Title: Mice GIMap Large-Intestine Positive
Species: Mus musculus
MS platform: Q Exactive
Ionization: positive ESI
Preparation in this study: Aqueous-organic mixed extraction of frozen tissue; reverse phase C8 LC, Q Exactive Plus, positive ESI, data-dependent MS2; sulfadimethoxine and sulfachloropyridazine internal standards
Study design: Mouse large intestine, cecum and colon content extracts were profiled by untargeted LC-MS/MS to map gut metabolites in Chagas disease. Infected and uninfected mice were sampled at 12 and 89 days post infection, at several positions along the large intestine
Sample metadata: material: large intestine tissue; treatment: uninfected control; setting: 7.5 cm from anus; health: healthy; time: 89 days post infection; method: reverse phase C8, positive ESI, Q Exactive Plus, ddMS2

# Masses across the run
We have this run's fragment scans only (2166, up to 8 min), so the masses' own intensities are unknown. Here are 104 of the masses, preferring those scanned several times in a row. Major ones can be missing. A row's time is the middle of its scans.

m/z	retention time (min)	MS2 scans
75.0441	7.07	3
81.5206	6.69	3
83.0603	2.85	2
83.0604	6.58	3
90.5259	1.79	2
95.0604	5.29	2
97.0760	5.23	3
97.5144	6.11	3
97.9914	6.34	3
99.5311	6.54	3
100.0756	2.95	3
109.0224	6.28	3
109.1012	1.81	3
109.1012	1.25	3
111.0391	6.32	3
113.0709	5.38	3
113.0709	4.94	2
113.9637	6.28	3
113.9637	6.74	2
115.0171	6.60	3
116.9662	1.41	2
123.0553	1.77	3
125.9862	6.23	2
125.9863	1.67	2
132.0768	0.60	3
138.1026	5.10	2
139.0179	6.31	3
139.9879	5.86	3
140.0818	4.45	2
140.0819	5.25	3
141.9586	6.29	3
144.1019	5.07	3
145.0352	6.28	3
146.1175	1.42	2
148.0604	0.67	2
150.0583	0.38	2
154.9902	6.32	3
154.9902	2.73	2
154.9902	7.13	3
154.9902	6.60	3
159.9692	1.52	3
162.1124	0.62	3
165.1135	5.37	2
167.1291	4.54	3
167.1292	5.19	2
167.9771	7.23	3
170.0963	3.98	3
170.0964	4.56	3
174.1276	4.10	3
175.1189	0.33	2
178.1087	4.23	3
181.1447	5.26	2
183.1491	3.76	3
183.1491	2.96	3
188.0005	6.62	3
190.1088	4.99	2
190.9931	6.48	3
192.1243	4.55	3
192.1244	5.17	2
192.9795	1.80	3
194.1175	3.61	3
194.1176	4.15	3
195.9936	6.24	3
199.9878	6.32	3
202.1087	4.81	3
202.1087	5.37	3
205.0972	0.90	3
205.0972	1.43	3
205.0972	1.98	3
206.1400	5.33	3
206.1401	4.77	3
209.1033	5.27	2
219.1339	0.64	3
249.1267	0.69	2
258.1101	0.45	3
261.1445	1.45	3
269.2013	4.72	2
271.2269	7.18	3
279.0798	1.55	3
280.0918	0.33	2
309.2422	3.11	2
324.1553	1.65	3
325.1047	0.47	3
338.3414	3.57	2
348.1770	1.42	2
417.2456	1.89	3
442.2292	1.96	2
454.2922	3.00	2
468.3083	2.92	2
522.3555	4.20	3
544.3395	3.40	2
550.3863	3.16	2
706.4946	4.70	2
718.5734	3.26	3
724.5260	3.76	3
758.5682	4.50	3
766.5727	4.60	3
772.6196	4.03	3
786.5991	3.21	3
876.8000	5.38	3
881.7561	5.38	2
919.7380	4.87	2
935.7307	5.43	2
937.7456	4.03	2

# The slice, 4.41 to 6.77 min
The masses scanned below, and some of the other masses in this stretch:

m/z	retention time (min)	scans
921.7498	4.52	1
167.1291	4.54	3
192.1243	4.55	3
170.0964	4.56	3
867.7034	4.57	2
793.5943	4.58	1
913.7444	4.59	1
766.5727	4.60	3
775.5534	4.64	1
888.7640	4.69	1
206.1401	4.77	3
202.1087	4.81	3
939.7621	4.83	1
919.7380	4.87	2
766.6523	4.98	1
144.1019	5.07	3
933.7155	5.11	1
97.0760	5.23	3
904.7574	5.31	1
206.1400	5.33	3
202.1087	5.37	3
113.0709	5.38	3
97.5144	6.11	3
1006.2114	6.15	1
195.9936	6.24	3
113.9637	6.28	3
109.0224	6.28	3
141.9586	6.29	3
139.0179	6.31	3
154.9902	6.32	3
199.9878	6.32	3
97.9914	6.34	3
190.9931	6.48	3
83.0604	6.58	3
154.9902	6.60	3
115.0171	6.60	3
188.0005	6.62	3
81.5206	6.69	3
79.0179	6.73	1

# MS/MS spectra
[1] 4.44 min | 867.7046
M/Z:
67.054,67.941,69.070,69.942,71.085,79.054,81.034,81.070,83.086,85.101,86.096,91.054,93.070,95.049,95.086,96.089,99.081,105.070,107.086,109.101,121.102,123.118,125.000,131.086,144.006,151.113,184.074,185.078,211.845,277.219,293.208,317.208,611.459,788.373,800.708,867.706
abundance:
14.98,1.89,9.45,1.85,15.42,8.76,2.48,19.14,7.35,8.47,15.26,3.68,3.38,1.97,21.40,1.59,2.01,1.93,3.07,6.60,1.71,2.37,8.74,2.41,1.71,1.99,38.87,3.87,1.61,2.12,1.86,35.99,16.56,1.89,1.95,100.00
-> Small ions: 131.086 C10H11+, 109.101 C8H13+, 107.086 C8H11+, 99.081 C6H11O+, 95.086 C7H11+, 95.049 C6H7O+, 93.070 C7H9+, 91.054 C7H7+, 86.096 C5H12N+, 85.101 C6H13+, 83.086 C6H11+, 81.070 C6H9+, 81.034 C5H5O+, 79.054 C6H7+, 71.085 C5H11+, 69.070 C5H9+, 67.054 C5H7+.

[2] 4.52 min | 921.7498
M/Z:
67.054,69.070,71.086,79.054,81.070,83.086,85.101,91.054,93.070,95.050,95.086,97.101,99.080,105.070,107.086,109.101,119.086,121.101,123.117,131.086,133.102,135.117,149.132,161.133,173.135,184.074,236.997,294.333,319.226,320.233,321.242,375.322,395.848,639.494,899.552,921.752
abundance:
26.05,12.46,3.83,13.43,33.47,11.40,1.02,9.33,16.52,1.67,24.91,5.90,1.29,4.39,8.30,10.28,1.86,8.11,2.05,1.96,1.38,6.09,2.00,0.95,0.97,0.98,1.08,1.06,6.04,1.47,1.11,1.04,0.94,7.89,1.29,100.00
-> Best ion formula, uncertain: C57H102NaO7+.
Peak formulas, by exact mass: 921.752: precursor | 639.494: C39H68NaO5+ | 319.226: C20H31O3+ | 149.132: C11H17+ | 135.117: C10H15+ | 133.102: C10H13+ | 131.086: C10H11+ | 123.117: C9H15+ | 121.101: C9H13+ | 119.086: C9H11+ | 109.101: C8H13+ | 107.086: C8H11+ | 105.070: C8H9+ | 97.101: C7H13+ | 95.086: C7H11+ | 95.050: C6H7O+ | 93.070: C7H9+ | 91.054: C7H7+ | 83.086: C6H11+ | 81.070: C6H9+ | 79.054: C6H7+ | 71.086: C5H11+ | 69.070: C5H9+ | 67.054: C5H7+

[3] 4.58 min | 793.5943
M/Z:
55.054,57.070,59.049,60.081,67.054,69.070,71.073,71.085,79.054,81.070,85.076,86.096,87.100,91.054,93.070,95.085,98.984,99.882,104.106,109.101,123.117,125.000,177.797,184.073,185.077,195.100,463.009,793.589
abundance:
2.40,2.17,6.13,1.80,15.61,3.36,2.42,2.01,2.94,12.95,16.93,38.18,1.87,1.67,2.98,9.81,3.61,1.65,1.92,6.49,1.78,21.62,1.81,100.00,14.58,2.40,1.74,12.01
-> Tentatively the lipid PC O-38:6 (C46H82NO7P, [M+H]+). What was isolated is the M+1 isotope of that ion. (p = 0.69)

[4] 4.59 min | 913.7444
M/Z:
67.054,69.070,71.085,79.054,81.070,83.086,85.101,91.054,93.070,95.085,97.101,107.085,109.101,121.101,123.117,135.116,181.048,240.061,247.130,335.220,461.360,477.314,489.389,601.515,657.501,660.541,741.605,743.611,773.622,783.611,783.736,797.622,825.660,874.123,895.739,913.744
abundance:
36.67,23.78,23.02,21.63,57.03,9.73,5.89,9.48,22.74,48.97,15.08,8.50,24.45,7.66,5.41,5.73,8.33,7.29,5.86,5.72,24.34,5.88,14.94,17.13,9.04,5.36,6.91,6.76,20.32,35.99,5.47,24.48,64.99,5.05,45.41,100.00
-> Best ion formula, uncertain: C57H101O8+. This ion alone may not settle the call. (p = 0.52).
Peak formulas, by exact mass: 913.744: precursor | 895.739: C57H99O7+ loss of H2O | 825.660: C52H89O7+ loss of C5H12O | 783.736: C56H95O+ | 783.611: C49H83O7+ | 741.605: C47H81O6+ | 477.314: C35H41O+ | 135.116: C10H15+ | 123.117: C9H15+ | 121.101: C9H13+ | 109.101: C8H13+ | 107.085: C8H11+ | 97.101: C7H13+ | 95.085: C7H11+ | 93.070: C7H9+ | 91.054: C7H7+ | 85.101: C6H13+ | 83.086: C6H11+ | 81.070: C6H9+ | 79.054: C6H7+ | 71.085: C5H11+ | 69.070: C5H9+ | 67.054: C5H7+

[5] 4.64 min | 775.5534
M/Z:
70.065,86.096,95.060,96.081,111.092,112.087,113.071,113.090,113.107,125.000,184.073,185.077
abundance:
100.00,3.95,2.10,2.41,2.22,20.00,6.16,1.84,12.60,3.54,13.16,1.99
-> Small ions: 113.107 C6H13N2+, 113.071 C5H9N2O+, 112.087 C5H10N3+, 70.065 C4H8N+. Commonly read as 70.065 (proline immonium), though other structures fit.

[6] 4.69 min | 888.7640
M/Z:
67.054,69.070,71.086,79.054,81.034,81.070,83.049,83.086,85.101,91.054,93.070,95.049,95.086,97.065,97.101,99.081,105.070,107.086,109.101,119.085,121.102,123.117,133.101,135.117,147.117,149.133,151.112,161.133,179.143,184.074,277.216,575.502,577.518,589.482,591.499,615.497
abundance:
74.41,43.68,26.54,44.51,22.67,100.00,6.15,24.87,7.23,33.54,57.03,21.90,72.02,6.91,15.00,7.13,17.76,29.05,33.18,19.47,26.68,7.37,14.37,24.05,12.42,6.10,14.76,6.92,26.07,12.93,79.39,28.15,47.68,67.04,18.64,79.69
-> Best ion formula, uncertain: C55H102NO7+.
Peak formulas, by exact mass: 615.497: C39H67O5+ | 591.499: C37H67O5+ | 589.482: C37H65O5+ | 577.518: C37H69O4+ | 575.502: C37H67O4+ | 277.216: C18H29O2+ | 179.143: C12H19O+ | 161.133: C12H17+ | 151.112: C10H15O+ | 149.133: C11H17+ | 147.117: C11H15+ | 135.117: C10H15+ | 133.101: C10H13+ | 123.117: C9H15+ | 121.102: C9H13+ | 119.085: C9H11+ | 109.101: C8H13+ | 107.086: C8H11+ | 105.070: C8H9+ | 99.081: C6H11O+ | 97.101: C7H13+ | 97.065: C6H9O+ | 95.086: C7H11+ | 95.049: C6H7O+ | 93.070: C7H9+ | 91.054: C7H7+ | 85.101: C6H13+ | 83.086: C6H11+ | 83.049: C5H7O+ | 81.070: C6H9+ | 81.034: C5H5O+ | 79.054: C6H7+ | 71.086: C5H11+ | 69.070: C5H9+ | 67.054: C5H7+

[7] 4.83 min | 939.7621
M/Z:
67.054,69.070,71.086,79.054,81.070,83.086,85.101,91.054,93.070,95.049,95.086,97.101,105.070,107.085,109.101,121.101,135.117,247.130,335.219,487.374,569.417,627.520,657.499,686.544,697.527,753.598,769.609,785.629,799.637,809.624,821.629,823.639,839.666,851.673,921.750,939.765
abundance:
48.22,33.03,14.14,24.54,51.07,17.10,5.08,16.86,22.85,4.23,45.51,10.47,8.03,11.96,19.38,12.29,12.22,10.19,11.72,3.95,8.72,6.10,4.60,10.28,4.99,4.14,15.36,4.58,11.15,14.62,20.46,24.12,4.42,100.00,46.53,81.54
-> Neutral losses: H2O to 921.750. Small ions: 135.117 C10H15+, 121.101 C9H13+, 109.101 C8H13+, 107.085 C8H11+, 105.070 C8H9+, 97.101 C7H13+, 95.086 C7H11+, 93.070 C7H9+, 91.054 C7H7+, 85.101 C6H13+, 83.086 C6H11+, 81.070 C6H9+, 79.054 C6H7+, 71.086 C5H11+, 69.070 C5H9+, 67.054 C5H7+. Commonly read as 91.054 (benzyl or tropylium), though other structures fit.

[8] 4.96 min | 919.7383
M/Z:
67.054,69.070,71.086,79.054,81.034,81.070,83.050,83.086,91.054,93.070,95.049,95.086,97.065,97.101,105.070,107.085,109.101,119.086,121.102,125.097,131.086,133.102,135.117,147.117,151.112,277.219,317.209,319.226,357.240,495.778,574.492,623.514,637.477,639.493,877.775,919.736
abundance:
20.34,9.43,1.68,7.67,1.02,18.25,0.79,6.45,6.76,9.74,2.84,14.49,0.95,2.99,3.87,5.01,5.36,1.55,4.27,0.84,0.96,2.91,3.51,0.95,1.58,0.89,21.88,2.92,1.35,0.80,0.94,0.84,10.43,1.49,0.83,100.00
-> Best ion formula, uncertain: C57H100NaO7+.
Peak formulas, by exact mass: 919.736: precursor | 357.240: C21H34NaO3+ | 317.209: C18H30NaO3+ | 151.112: C10H15O+ | 147.117: C11H15+ | 135.117: C10H15+ | 133.102: C10H13+ | 131.086: C10H11+ | 121.102: C9H13+ | 119.086: C9H11+ | 109.101: C8H13+ | 107.085: C8H11+ | 105.070: C8H9+ | 97.101: C7H13+ | 97.065: C6H9O+ | 95.086: C7H11+ | 95.049: C6H7O+ | 93.070: C7H9+ | 91.054: C7H7+ | 83.086: C6H11+ | 81.070: C6H9+ | 81.034: C5H5O+ | 79.054: C6H7+ | 71.086: C5H11+ | 69.070: C5H9+ | 67.054: C5H7+

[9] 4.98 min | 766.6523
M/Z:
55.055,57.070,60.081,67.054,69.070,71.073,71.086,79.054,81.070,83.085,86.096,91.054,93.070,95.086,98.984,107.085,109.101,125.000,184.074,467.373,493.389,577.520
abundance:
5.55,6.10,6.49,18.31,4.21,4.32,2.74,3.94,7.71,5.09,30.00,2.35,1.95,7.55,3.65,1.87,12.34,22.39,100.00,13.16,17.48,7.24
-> Small ions: 109.101 C8H13+, 95.086 C7H11+, 86.096 C5H12N+, 83.085 C6H11+, 81.070 C6H9+, 67.054 C5H7+, 60.081 C3H10N+, 57.070 C4H9+, 55.055 C4H7+.

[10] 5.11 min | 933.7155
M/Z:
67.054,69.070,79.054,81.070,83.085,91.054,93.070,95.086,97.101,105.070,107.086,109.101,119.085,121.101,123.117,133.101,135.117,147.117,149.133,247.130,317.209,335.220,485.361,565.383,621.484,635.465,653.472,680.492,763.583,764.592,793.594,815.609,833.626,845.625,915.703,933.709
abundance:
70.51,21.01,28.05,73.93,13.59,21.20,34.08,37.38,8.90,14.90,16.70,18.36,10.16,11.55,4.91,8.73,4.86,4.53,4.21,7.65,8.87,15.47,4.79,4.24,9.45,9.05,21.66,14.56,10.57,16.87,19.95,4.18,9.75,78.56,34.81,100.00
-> Small ions: 149.133 C11H17+, 147.117 C11H15+, 135.117 C10H15+, 133.101 C10H13+, 123.117 C9H15+, 121.101 C9H13+, 119.085 C9H11+, 109.101 C8H13+, 107.086 C8H11+, 105.070 C8H9+, 97.101 C7H13+, 95.086 C7H11+, 93.070 C7H9+, 91.054 C7H7+, 83.085 C6H11+, 81.070 C6H9+, 79.054 C6H7+, 69.070 C5H9+, 67.054 C5H7+. Commonly read as 91.054 (benzyl or tropylium), though other structures fit.

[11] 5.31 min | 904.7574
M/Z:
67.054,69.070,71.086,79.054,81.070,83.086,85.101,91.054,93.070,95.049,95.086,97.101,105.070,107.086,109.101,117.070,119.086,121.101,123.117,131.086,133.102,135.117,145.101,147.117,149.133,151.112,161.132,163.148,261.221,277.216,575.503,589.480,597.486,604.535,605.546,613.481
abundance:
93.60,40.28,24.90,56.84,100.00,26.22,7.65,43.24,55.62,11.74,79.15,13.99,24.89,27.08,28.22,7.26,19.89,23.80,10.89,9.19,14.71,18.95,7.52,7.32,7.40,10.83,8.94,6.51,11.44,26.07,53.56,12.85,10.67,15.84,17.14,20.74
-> Best ion formula, uncertain: C55H102NO8+.
Peak formulas, by exact mass: 575.503: C37H67O4+ | 277.216: C18H29O2+ | 261.221: C18H29O+ | 163.148: C12H19+ | 161.132: C12H17+ | 151.112: C10H15O+ | 149.133: C11H17+ | 147.117: C11H15+ | 145.101: C11H13+ | 135.117: C10H15+ | 133.102: C10H13+ | 131.086: C10H11+ | 123.117: C9H15+ | 121.101: C9H13+ | 119.086: C9H11+ | 117.070: C9H9+ | 109.101: C8H13+ | 107.086: C8H11+ | 105.070: C8H9+ | 97.101: C7H13+ | 95.086: C7H11+ | 95.049: C6H7O+ | 93.070: C7H9+ | 91.054: C7H7+ | 85.101: C6H13+ | 83.086: C6H11+ | 81.070: C6H9+ | 79.054: C6H7+ | 71.086: C5H11+ | 69.070: C5H9+ | 67.054: C5H7+

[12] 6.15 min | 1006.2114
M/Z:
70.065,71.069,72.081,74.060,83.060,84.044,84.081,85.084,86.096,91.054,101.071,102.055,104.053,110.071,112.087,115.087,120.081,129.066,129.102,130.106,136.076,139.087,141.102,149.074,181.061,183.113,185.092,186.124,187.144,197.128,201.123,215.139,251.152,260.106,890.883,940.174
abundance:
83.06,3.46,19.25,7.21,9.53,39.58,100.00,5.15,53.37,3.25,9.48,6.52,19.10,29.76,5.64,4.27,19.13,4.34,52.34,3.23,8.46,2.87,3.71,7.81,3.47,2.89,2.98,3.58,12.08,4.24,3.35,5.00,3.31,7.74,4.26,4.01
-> Small ions: 136.076 C8H10NO+, 129.102 C6H13N2O+, 120.081 C8H10N+, 112.087 C5H10N3+, 110.071 C5H8N3+, 102.055 C4H8NO2+, 101.071 C4H9N2O+, 86.096 C5H12N+, 84.081 C5H10N+, 84.044 C4H6NO+, 83.060 C4H7N2+, 74.060 C3H8NO+, 72.081 C4H10N+, 70.065 C4H8N+. Commonly read as 120.081 (phenylalanine immonium), 110.071 (histidine immonium), 86.096 (leucine or isoleucine immonium), though other structures fit.

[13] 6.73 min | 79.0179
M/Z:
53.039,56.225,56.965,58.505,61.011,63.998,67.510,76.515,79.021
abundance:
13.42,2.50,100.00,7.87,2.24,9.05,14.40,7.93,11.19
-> Best ion formula, uncertain: C5H3O+. Possibly formed in the source. Much of the strong signal is not assigned to this ion.

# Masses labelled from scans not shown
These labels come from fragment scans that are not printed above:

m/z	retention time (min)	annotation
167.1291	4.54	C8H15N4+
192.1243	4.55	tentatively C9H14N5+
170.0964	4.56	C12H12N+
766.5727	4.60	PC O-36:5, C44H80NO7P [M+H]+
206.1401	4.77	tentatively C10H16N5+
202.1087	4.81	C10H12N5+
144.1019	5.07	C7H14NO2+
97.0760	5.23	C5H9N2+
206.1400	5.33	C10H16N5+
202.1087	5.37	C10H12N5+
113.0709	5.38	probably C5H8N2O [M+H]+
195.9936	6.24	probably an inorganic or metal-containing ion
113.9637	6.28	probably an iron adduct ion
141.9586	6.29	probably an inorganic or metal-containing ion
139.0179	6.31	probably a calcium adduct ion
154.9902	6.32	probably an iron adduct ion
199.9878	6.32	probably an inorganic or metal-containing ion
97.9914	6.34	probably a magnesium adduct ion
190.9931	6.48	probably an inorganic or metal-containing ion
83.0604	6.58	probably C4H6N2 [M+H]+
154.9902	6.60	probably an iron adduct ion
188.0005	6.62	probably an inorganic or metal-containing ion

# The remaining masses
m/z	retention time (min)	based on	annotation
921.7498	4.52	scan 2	tentatively C57H102NaO7+
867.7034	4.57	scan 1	no label
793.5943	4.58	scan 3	perhaps an isotope peak of C46H83NO7P+
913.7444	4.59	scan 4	tentatively C57H101O8+
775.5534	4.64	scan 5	no label
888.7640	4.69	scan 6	tentatively C55H102NO7+
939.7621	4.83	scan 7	no label
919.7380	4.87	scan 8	tentatively C57H100NaO7+
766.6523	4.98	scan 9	no label
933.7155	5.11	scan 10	no label
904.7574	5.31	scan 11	tentatively C55H102NO8+
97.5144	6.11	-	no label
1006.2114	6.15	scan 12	no label
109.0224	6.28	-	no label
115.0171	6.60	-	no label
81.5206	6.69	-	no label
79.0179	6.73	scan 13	tentatively C5H3O+ (the spectrum may be mixed)